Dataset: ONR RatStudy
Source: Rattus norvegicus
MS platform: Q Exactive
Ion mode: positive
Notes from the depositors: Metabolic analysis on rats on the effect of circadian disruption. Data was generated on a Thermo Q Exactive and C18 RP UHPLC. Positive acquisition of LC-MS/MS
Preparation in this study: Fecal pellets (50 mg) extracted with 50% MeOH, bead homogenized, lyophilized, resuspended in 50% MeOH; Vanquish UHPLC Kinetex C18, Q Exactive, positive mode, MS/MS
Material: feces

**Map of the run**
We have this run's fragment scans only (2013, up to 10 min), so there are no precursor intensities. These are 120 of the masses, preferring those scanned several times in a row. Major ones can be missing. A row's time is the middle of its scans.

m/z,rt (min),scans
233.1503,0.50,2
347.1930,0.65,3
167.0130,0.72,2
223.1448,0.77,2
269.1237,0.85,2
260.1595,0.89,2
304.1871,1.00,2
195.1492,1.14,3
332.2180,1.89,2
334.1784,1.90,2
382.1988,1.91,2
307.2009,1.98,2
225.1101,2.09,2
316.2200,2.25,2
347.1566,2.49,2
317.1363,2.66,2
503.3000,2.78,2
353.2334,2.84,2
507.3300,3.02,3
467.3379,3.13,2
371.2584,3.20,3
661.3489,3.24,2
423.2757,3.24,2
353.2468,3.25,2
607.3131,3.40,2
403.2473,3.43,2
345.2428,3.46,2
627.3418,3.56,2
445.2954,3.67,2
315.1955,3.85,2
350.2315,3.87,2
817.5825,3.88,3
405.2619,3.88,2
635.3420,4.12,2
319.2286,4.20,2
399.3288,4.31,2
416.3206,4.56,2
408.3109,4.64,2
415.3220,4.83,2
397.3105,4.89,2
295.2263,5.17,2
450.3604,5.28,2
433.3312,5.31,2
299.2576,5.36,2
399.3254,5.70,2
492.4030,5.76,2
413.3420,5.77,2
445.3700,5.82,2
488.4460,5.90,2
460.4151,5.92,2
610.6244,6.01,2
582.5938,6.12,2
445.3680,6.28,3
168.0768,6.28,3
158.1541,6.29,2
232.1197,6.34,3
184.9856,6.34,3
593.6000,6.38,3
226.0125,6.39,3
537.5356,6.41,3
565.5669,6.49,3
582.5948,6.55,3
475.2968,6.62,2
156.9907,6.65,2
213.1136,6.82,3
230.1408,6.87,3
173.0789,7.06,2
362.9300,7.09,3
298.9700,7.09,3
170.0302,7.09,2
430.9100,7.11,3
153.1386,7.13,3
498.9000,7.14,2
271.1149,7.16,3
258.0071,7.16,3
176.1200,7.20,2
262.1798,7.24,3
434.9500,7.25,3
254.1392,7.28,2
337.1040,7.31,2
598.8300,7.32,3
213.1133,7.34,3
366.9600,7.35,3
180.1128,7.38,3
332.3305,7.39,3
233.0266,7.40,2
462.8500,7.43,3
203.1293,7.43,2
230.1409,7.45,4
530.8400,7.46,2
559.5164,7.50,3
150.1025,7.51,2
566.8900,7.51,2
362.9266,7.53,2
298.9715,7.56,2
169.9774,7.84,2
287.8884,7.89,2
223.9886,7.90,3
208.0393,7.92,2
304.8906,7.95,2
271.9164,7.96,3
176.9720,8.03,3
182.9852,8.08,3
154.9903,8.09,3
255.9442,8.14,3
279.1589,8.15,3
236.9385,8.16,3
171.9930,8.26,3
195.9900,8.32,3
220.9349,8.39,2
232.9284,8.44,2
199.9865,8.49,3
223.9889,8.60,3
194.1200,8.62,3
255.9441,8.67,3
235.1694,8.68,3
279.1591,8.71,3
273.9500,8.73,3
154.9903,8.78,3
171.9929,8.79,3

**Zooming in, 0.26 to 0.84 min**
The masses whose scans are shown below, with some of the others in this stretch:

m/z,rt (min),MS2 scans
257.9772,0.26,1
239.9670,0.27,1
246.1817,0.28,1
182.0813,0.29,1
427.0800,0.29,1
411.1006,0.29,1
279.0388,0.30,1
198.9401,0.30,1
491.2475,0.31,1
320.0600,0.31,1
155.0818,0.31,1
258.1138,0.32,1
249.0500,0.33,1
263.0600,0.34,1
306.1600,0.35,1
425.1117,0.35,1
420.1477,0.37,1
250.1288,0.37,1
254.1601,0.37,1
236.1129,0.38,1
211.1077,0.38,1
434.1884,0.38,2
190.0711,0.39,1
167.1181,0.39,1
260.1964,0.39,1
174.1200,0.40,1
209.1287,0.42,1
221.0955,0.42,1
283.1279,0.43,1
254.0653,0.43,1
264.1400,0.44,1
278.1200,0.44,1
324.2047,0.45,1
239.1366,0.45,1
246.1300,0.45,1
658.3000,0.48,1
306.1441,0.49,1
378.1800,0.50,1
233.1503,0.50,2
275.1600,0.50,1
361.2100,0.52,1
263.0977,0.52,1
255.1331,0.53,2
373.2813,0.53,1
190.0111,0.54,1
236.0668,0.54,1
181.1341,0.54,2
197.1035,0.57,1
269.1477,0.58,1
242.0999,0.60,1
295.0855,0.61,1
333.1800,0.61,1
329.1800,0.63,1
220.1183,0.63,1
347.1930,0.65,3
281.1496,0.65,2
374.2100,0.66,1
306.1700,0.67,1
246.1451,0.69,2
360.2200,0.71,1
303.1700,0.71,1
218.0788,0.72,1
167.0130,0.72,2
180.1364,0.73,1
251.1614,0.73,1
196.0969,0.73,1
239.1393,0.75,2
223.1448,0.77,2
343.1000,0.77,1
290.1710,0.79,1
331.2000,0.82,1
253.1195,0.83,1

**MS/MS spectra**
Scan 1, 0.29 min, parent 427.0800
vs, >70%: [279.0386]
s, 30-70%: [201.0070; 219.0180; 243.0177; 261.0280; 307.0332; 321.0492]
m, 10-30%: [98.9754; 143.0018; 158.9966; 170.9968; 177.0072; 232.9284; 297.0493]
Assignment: No confident formula. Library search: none.

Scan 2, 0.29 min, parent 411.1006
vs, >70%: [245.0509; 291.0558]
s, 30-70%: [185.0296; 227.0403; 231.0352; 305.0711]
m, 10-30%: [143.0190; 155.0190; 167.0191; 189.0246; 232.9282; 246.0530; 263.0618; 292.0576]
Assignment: No confident formula. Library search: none.

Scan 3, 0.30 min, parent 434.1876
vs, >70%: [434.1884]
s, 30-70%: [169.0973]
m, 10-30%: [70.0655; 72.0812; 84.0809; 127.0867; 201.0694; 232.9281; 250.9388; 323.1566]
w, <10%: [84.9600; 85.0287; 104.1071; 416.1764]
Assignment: C17H32N5O4S2+; most likely C17H31N5O4S2 as [M+H]+. No structure assigned. A better scan would help confirm this.
Peaks: 70.0655 C4H8N+; 72.0812 C4H10N+; 84.0809 C5H10N+; 85.0287 C4H5O2+; 104.1071 C5H14NO+; 127.0867 C6H11N2O+; 169.0973 C8H13N2O2+; 323.1566 C12H27N4O2S2+ loss of C5H5NO2; 434.1884 C17H32N5O4S2+ (precursor)

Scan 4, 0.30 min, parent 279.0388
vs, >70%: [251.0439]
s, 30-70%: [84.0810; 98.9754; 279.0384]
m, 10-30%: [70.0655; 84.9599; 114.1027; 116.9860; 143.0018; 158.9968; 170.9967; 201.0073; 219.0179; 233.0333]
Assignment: Reads as calcium adduct ion (CaC8H15O8+).

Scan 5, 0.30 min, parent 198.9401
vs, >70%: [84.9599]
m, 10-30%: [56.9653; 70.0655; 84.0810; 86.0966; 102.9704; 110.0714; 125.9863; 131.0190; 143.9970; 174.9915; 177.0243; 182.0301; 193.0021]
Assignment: No confident formula. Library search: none.

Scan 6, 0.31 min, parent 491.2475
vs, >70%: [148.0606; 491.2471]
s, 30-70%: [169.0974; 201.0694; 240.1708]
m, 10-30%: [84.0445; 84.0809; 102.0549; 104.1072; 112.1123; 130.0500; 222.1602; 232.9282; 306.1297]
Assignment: Small ions: 130.0500 C5H8NO3+, 112.1123 C7H14N+, 104.1072 C5H14NO+, 102.0549 C4H8NO2+, 84.0809 C5H10N+, 84.0445 C4H6NO+. Often a marker: 104.1072 (choline), 84.0809 (lysine or pipecolate immonium), 84.0445 (glutamate or glutamine fragment); isomers are possible. No confident formula. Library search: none.

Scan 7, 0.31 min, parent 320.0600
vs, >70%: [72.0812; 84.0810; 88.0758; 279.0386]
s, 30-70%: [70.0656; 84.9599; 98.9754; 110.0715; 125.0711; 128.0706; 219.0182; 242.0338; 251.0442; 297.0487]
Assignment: Small ions: 88.0758 C4H10NO+, 84.0810 C5H10N+, 72.0812 C4H10N+, 70.0656 C4H8N+. Often a marker: 84.0810 (lysine or pipecolate immonium), 70.0656 (proline immonium); isomers are possible. No confident formula. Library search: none.

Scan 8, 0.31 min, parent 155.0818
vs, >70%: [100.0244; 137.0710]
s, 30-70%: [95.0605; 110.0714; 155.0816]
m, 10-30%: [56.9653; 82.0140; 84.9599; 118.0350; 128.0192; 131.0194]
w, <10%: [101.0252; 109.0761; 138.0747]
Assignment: C7H11N2O2+; most likely C7H10N2O2 as [M+H]+. No structure assigned.

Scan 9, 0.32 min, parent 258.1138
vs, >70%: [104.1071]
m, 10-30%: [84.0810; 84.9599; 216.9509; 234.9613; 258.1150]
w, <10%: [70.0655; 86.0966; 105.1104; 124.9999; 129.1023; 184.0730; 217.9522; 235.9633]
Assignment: Small ions: 104.1071 C5H14NO+, 86.0966 C5H12N+, 84.0810 C5H10N+, 70.0655 C4H8N+. Often a marker: 104.1071 (choline); isomers are possible. Formula candidates: C15H16NO3+ 0.10. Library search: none.

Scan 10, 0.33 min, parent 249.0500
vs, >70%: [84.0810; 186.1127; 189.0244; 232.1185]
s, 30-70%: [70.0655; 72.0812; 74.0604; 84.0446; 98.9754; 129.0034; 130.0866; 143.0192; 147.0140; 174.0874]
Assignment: Small ions: 84.0446 C4H6NO+, 74.0604 C3H8NO+, 70.0655 C4H8N+. Often a marker: 84.0446 (glutamate or glutamine fragment), 70.0655 (proline immonium); isomers are possible. No confident formula. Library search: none.

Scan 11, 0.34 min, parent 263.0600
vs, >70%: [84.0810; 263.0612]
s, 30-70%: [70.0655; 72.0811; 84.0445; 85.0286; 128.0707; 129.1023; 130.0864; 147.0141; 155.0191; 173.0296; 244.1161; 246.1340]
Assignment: Small ions: 85.0286 C4H5O2+, 84.0445 C4H6NO+, 70.0655 C4H8N+. Often a marker: 84.0445 (glutamate or glutamine fragment), 70.0655 (proline immonium); isomers are possible. No confident formula. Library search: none.

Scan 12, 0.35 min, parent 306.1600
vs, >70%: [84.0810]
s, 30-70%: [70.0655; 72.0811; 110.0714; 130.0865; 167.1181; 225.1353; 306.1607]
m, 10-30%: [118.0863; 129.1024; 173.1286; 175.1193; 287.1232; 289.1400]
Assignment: Small ions: 84.0810 C5H10N+, 72.0811 C4H10N+, 70.0655 C4H8N+. Often a marker: 84.0810 (lysine or pipecolate immonium), 70.0655 (proline immonium); isomers are possible. No confident formula. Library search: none.

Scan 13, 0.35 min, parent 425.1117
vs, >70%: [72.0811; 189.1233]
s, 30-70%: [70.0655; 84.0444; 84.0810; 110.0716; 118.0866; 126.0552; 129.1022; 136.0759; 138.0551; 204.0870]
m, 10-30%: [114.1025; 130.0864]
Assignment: Small ions: 126.0552 C6H8NO2+, 118.0866 C5H12NO2+, 114.1025 C5H12N3+, 84.0810 C5H10N+, 84.0444 C4H6NO+, 72.0811 C4H10N+, 70.0655 C4H8N+. Often a marker: 84.0810 (lysine or pipecolate immonium), 84.0444 (glutamate or glutamine fragment), 70.0655 (proline immonium); isomers are possible. No confident formula. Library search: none.

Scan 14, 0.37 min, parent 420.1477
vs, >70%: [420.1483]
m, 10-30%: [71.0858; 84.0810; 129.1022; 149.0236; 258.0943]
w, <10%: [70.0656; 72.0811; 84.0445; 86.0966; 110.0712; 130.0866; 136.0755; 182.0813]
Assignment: C15H27NNaO11+; most likely C15H27NO11 as [M+Na]+. No structure assigned. Another ion of the same compound would help confirm this.
Peaks: 70.0656 C4H8N+; 71.0858 C5H11+; 72.0811 C4H10N+; 84.0445 C4H6NO+; 84.0810 C5H10N+; 86.0966 C5H12N+; 130.0866 C6H12NO2+; 136.0755 C8H10NO+; 149.0236 C8H5O3+; 182.0813 C9H12NO3+; 258.0943 C9H17NNaO6+ loss of C6H10O5; 420.1483 C15H27NNaO11+ (precursor)

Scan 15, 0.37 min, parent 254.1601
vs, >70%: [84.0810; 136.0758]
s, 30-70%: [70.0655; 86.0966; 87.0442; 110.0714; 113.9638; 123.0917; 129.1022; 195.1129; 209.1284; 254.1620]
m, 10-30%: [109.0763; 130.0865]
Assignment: Tentative composition C11H20N5O2+. A better scan would help confirm this.
Chance of each structure for C11H19N5O2 [M+H]+: Verpacamide A, NC(N)=NCCCC1NC(=O)C2CCCN2C1=O (0.18); not listed (0.82)
Peaks: 70.0655 C4H8N+ loss of C7H12N4O2; 84.0810 C5H10N+ loss of C6H10N4O2; 86.0966 C5H12N+ loss of C6H8N4O2; 87.0442 C4H7O2+ loss of C7H13N5; 109.0763 C6H9N2+ loss of C5H11N3O2; 110.0714 C5H8N3+ loss of C6H12N2O2; 123.0917 C7H11N2+ loss of C4H9N3O2; 129.1022 C6H13N2O+ loss of C5H7N3O; 130.0865 C6H12NO2+ loss of C5H8N4; 136.0758 C8H10NO+ loss of C3H10N4O; 195.1129 C10H15N2O2+ loss of CH5N3; 254.1620 C11H20N5O2+ (precursor)

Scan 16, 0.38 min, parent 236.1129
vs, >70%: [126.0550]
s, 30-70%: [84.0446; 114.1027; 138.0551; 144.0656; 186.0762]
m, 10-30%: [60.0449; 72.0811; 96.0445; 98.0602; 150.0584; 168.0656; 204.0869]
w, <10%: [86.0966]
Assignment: Likely Methyl 2-acetamido-2-deoxy-glucopyranoside, COC1OC(CO)C(O)C(O)C1NC(C)=O or a close isomer (C9H17NO6, [M+H]+). Class: Organooxygen compounds.
Chance of each structure for C9H17NO6 [M+H]+: Methyl 2-acetamido-2-deoxy-glucopyranoside, COC1OC(CO)C(O)C(O)C1NC(C)=O (0.21); COC1C(O)C(CO)OC(O)C1NC(C)=O (0.04); not listed (0.75)
Peaks: 60.0449 C2H6NO+ loss of C7H12O5; 72.0811 C4H10N+ loss of C5H8O6; 84.0446 C4H6NO+ loss of C5H12O5; 86.0966 C5H12N+ loss of C4H6O6; 96.0445 C5H6NO+; 98.0602 C5H8NO+ loss of C4H10O5; 126.0550 C6H8NO2+; 138.0551 C7H8NO2+; 144.0656 C6H10NO3+ loss of C3H8O3; 168.0656 C8H10NO3+; 186.0762 C8H12NO4+; 204.0869 C8H14NO5+ loss of CH4O

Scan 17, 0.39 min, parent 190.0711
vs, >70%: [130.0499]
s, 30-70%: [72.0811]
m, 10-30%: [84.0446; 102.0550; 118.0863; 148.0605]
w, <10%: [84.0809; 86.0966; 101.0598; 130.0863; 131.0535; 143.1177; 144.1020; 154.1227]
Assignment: [M+H]+ of C7H11NO5, probably N-acetyl-dl-glutamic acid, CC(=O)NC(CCC(=O)O)C(=O)O.
Chance of each structure for C7H11NO5 [M+H]+: N-acetyl-dl-glutamic acid, CC(=O)NC(CCC(=O)O)C(=O)O (0.87); not listed (0.13)
Peaks: 72.0811 C4H10N+ loss of C3H2O5; 84.0446 C4H6NO+ loss of C3H6O4; 84.0809 C5H10N+ loss of C2H2O5; 101.0598 C5H9O2+ loss of C2H3NO3; 102.0550 C4H8NO2+ loss of C3H4O3; 118.0863 C5H12NO2+ loss of C2O3; 130.0499 C5H8NO3+ (*CC(NC(C)=O)C(=O)O); 148.0605 C5H10NO4+ loss of C2H2O

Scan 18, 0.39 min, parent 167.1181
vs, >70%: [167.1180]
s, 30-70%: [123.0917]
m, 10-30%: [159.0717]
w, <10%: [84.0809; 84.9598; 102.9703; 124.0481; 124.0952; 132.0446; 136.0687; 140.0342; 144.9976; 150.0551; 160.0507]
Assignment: Tentative composition C9H15N2O+.
Peaks: 84.0809 C5H10N+ loss of C4H5NO; 123.0917 C7H11N2+ loss of C2H4O; 167.1180 C9H15N2O+ (precursor)

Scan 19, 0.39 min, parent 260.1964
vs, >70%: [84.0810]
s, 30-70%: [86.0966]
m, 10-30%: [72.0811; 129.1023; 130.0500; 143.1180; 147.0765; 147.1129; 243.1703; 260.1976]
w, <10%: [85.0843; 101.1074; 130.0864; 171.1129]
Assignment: C12H26N3O3+; most likely C12H25N3O3 as [M+H]+. No structure assigned. Class: Carboxylic acids and derivatives.
Chance of each structure for C12H25N3O3 [M+H]+: Lysyl-Isoleucine, CCC(C)C(NC(=O)C(N)CCCCN)C(=O)O (0.09); isoleucyl-lysine, CCC(C)C(N)C(=O)NC(CCCCN)C(=O)O (0.05); H-Lys-Leu-OH, CC(C)CC(NC(=O)C(N)CCCCN)C(=O)O (0.05); 6-amino-2-(2-aminohexanoylamino)hexanoic acid, CCCCC(N)C(=O)NC(CCCCN)C(=O)O (0.03); not listed (0.78)
Peaks: 72.0811 C4H10N+ loss of C8H16N2O3; 84.0810 C5H10N+ loss of C7H16N2O3; 86.0966 C5H12N+ loss of C7H14N2O3; 101.1074 C5H13N2+ loss of C7H13NO3; 129.1023 C6H13N2O+ loss of C6H13NO2; 130.0500 C5H8NO3+ loss of C7H18N2; 130.0864 C6H12NO2+ loss of C6H14N2O; 143.1180 C7H15N2O+ loss of C5H11NO2; 147.0765 C5H11N2O3+ loss of C7H15N; 147.1129 C6H15N2O2+ loss of C6H11NO; 171.1129 C8H15N2O2+ loss of C4H11NO; 243.1703 C12H23N2O3+ loss of NH3; 260.1976 C12H26N3O3+ (precursor)

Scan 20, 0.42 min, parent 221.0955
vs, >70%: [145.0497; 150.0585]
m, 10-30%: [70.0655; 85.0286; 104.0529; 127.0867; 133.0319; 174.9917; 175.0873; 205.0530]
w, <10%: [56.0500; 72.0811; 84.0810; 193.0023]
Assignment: C8H17N2O3S+; most likely C8H16N2O3S as [M+H]+. No structure assigned. Class: Carboxylic acids and derivatives.
Peaks: 56.0500 C3H6N+ loss of C5H11NO3S; 70.0655 C4H8N+ loss of C4H9NO3S; 72.0811 C4H10N+ loss of C4H7NO3S; 84.0810 C5H10N+ loss of C3H7NO3S; 85.0286 C4H5O2+ loss of C4H12N2OS; 104.0529 C4H10NS+ loss of C4H7NO3; 127.0867 C6H11N2O+ loss of C2H6O2S; 133.0319 C5H9O2S+ loss of C3H8N2O; 150.0585 C5H12NO2S+ loss of C3H5NO

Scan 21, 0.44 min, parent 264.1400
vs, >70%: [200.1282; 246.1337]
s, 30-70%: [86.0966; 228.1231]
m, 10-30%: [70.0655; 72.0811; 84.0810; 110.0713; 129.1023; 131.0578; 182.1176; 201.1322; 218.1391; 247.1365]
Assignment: Small ions: 86.0966 C5H12N+, 84.0810 C5H10N+, 72.0811 C4H10N+, 70.0655 C4H8N+. Often a marker: 86.0966 (leucine or isoleucine immonium), 84.0810 (lysine or pipecolate immonium), 70.0655 (proline immonium); isomers are possible. No confident formula. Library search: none.

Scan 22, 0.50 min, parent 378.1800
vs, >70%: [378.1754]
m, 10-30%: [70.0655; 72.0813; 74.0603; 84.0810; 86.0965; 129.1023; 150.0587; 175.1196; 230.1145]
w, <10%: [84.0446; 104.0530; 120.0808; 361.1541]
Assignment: Mass differences fit NH3 to 361.1541. Small ions: 120.0808 C8H10N+, 86.0965 C5H12N+, 84.0810 C5H10N+, 84.0446 C4H6NO+, 74.0603 C3H8NO+, 72.0813 C4H10N+, 70.0655 C4H8N+. Often a marker: 120.0808 (phenylalanine immonium), 86.0965 (leucine or isoleucine immonium), 84.0810 (lysine or pipecolate immonium); isomers are possible. No confident formula. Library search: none.

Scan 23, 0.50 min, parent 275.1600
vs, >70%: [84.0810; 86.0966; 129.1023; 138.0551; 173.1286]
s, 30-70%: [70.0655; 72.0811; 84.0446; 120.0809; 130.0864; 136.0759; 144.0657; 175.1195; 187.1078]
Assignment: Tentative composition C12H23N2O5+.
Peaks: 70.0655 C4H8N+; 72.0811 C4H10N+; 84.0446 C4H6NO+ loss of C8H17NO4; 84.0810 C5H10N+ loss of C7H13NO5; 86.0966 C5H12N+ loss of C7H11NO5; 120.0809 C8H10N+; 129.1023 C6H13N2O+ loss of C6H10O4; 130.0864 C6H12NO2+ loss of C6H11NO3; 136.0759 C8H10NO+; 138.0551 C7H8NO2+; 144.0657 C6H10NO3+ loss of C6H13NO2; 173.1286 C8H17N2O2+ loss of C4H6O3; 187.1078 C8H15N2O3+ loss of C4H8O2

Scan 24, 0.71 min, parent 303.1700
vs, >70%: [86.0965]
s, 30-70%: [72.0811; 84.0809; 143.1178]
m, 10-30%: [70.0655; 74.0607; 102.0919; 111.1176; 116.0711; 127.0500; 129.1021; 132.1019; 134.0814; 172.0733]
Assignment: Formula candidates: C17H23N2O3+ 0.64. The first would be C17H22N2O3 as [M+H]+. If C17H23N2O3+: fragment formulas: 143.1178 C7H15N2O+, 134.0814 C5H12NO3+, 132.1019 C6H14NO2+, 129.1021 C6H13N2O+, 127.0500 C5H7N2O2+, 116.0711 C5H10NO2+, 111.1176 C8H15+, 102.0919 C5H12NO+, 86.0965 C5H12N+, 84.0809 C5H10N+, 74.0607 C3H8NO+, 72.0811 C4H10N+, 70.0655 C4H8N+. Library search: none.

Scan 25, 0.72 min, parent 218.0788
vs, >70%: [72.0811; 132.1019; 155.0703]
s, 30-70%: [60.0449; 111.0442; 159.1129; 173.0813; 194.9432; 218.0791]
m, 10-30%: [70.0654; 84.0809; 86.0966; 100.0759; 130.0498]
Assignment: Tentative composition C10H13NNaO3+. Another ion of the same compound would help confirm this.
Peaks: 60.0449 C2H6NO+ loss of C8H7NaO2; 70.0654 C4H8N+ loss of C6H5NaO3; 72.0811 C4H10N+ loss of C6H3NaO3; 84.0809 C5H10N+ loss of C5H3NaO3; 100.0759 C5H10NO+ loss of C5H3NaO2; 111.0442 C6H7O2+ loss of C4H6NNaO; 130.0498 C5H8NO3+ loss of C5H5Na; 155.0703 C8H11O3+ loss of C2H2NNa; 173.0813 C9H12NNaO+•; 218.0791 C10H13NNaO3+ (precursor)

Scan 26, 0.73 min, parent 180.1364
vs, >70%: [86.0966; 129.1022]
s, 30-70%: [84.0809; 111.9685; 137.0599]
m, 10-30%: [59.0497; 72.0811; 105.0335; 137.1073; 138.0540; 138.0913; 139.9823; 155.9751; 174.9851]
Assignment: Small ions: 137.1073 C8H13N2+, 86.0966 C5H12N+, 84.0809 C5H10N+, 72.0811 C4H10N+, 59.0497 C3H7O+. Often a marker: 86.0966 (leucine or isoleucine immonium), 84.0809 (lysine or pipecolate immonium); isomers are possible. No confident formula. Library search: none.

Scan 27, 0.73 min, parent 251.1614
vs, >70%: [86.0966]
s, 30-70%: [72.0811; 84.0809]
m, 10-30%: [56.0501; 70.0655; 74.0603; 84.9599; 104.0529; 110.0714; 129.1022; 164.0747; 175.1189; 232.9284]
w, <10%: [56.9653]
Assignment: Small ions: 86.0966 C5H12N+, 84.0809 C5H10N+, 74.0603 C3H8NO+, 72.0811 C4H10N+, 70.0655 C4H8N+, 56.0501 C3H6N+. Often a marker: 86.0966 (leucine or isoleucine immonium), 84.0809 (lysine or pipecolate immonium), 70.0655 (proline immonium); isomers are possible. Formula candidates: C11H27N2S2+ 0.16. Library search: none.

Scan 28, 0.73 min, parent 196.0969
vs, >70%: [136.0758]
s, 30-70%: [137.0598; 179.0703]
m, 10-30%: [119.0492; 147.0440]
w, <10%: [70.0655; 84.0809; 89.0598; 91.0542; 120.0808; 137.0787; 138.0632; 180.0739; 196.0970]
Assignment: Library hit: Tyrosine methyl ester; C10H13NO3; [M+H]+; COC(=O)C(N)Cc1ccc(O)cc1. No standard was run, so an isomer is possible.
Peaks: 91.0542 C7H7+ benzyl/tropylium; 119.0492 C8H7O+ loss of C2H7NO2; 136.0758 C8H10NO+ tyrosine immonium; 137.0598 C8H9O2+ loss of C2H5NO; 147.0440 C9H7O2+; 179.0703 C10H11O3+ loss of NH3; 196.0970 C10H14NO3+ (precursor)

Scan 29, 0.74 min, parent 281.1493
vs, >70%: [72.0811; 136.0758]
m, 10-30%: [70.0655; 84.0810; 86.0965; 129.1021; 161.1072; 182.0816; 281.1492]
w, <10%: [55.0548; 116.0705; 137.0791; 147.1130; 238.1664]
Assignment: Likely Val-Tyr, CC(C)C(N)C(=O)NC(Cc1ccc(O)cc1)C(=O)O or a close isomer (C14H20N2O4, [M+H]+). Class: Carboxylic acids and derivatives.
Peaks: 55.0548 C4H7+; 70.0655 C4H8N+; 72.0811 C4H10N+; 84.0810 C5H10N+ loss of C9H11NO4; 86.0965 C5H12N+ loss of C9H9NO4; 116.0705 C5H10NO2+ loss of C9H11NO2; 129.1021 C6H13N2O+ loss of C8H8O3; 136.0758 C8H10NO+ loss of C6H11NO3; 147.1130 C6H15N2O2+ loss of C8H6O2; 161.1072 C10H13N2+ loss of C4H8O4; 182.0816 C9H12NO3+ loss of C5H9NO; 281.1492 C14H21N2O4+ (precursor)

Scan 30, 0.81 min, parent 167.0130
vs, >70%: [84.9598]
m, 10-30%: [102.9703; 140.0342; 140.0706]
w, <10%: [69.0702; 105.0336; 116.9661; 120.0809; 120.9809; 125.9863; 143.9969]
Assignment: Reads as calcium adduct ion (CaC5H7N2O2+).

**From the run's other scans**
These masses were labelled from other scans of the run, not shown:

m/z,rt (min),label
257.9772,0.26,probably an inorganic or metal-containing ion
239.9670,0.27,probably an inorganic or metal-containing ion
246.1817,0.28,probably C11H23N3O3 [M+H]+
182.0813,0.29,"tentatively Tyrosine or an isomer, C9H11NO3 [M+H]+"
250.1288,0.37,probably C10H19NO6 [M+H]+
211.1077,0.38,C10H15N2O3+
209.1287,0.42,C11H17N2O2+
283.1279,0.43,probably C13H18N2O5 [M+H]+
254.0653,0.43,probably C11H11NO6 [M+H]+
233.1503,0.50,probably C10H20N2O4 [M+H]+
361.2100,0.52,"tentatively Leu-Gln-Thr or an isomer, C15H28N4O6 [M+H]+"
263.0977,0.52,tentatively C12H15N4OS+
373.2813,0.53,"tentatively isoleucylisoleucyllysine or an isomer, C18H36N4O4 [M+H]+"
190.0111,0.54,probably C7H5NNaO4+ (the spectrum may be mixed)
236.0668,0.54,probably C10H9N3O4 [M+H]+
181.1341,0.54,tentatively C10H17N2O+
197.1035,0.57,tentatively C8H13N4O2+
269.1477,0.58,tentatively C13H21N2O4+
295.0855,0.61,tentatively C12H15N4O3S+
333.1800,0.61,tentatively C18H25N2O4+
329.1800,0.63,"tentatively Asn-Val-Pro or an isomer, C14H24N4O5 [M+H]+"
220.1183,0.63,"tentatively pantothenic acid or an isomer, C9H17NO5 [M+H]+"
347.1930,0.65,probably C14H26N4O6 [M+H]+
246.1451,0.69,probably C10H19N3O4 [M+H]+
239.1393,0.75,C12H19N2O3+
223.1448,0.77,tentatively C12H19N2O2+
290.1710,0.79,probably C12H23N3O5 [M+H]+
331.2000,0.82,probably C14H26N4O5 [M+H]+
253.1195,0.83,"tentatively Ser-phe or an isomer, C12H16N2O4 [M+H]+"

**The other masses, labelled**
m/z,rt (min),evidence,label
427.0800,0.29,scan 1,not assigned
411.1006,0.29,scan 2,not assigned
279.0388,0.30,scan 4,probably a calcium adduct ion
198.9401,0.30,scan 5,not assigned
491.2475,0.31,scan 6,not assigned
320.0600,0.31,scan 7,not assigned
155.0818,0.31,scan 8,probably C7H10N2O2 [M+H]+
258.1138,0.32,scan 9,not assigned
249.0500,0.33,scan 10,not assigned
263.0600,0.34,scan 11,not assigned
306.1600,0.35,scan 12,not assigned
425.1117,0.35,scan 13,not assigned
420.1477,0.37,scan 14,probably C15H27NO11 [M+Na]+
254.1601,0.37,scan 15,tentatively C11H20N5O2+
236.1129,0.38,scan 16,"likely Methyl 2-acetamido-2-deoxy-glucopyranoside or an isomer, C9H17NO6 [M+H]+"
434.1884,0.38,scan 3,probably C17H31N5O4S2 [M+H]+
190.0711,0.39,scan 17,"likely N-acetyl-dl-glutamic acid, C7H11NO5 [M+H]+"
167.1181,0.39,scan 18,tentatively C9H15N2O+
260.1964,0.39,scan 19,probably C12H25N3O3 [M+H]+
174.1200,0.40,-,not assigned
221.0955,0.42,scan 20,probably C8H16N2O3S [M+H]+
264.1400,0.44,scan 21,not assigned
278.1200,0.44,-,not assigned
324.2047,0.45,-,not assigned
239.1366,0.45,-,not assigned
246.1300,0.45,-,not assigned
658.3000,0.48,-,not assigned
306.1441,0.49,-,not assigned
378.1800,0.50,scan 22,not assigned
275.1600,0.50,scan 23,tentatively C12H23N2O5+
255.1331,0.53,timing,probably [M+Na]+ of the molecule that gives 233.1503 (C10H20N2O4)
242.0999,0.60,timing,probably [M+Na]+ of the molecule that gives 220.1183 (tentatively pantothenic acid or an isomer)
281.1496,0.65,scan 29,"likely Val-Tyr or an isomer, C14H20N2O4 [M+H]+"
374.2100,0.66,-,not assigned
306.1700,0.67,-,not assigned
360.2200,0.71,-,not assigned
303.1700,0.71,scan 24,not assigned
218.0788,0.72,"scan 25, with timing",probably [M+Na]+ of the molecule that gives 196.0969 (putatively Tyrosine methyl ester)
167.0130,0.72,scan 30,probably a calcium adduct ion
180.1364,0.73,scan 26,not assigned
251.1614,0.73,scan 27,not assigned
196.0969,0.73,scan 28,"putatively Tyrosine methyl ester, C10H13NO3 [M+H]+"
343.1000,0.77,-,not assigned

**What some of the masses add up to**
- At 0.50 min, 2 masses probably come from one molecule, C10H20N2O4: 233.1503 [M+H]+ and 255.1331 [M+Na]+.
- At 0.63 min, 2 masses probably come from one molecule, tentatively pantothenic acid or an isomer (C9H17NO5): 220.1183 [M+H]+ and 242.0999 [M+Na]+.
- At 0.73 min, 2 masses probably come from one molecule, putatively Tyrosine methyl ester (C10H13NO3): 196.0969 [M+H]+ and 218.0788 [M+Na]+.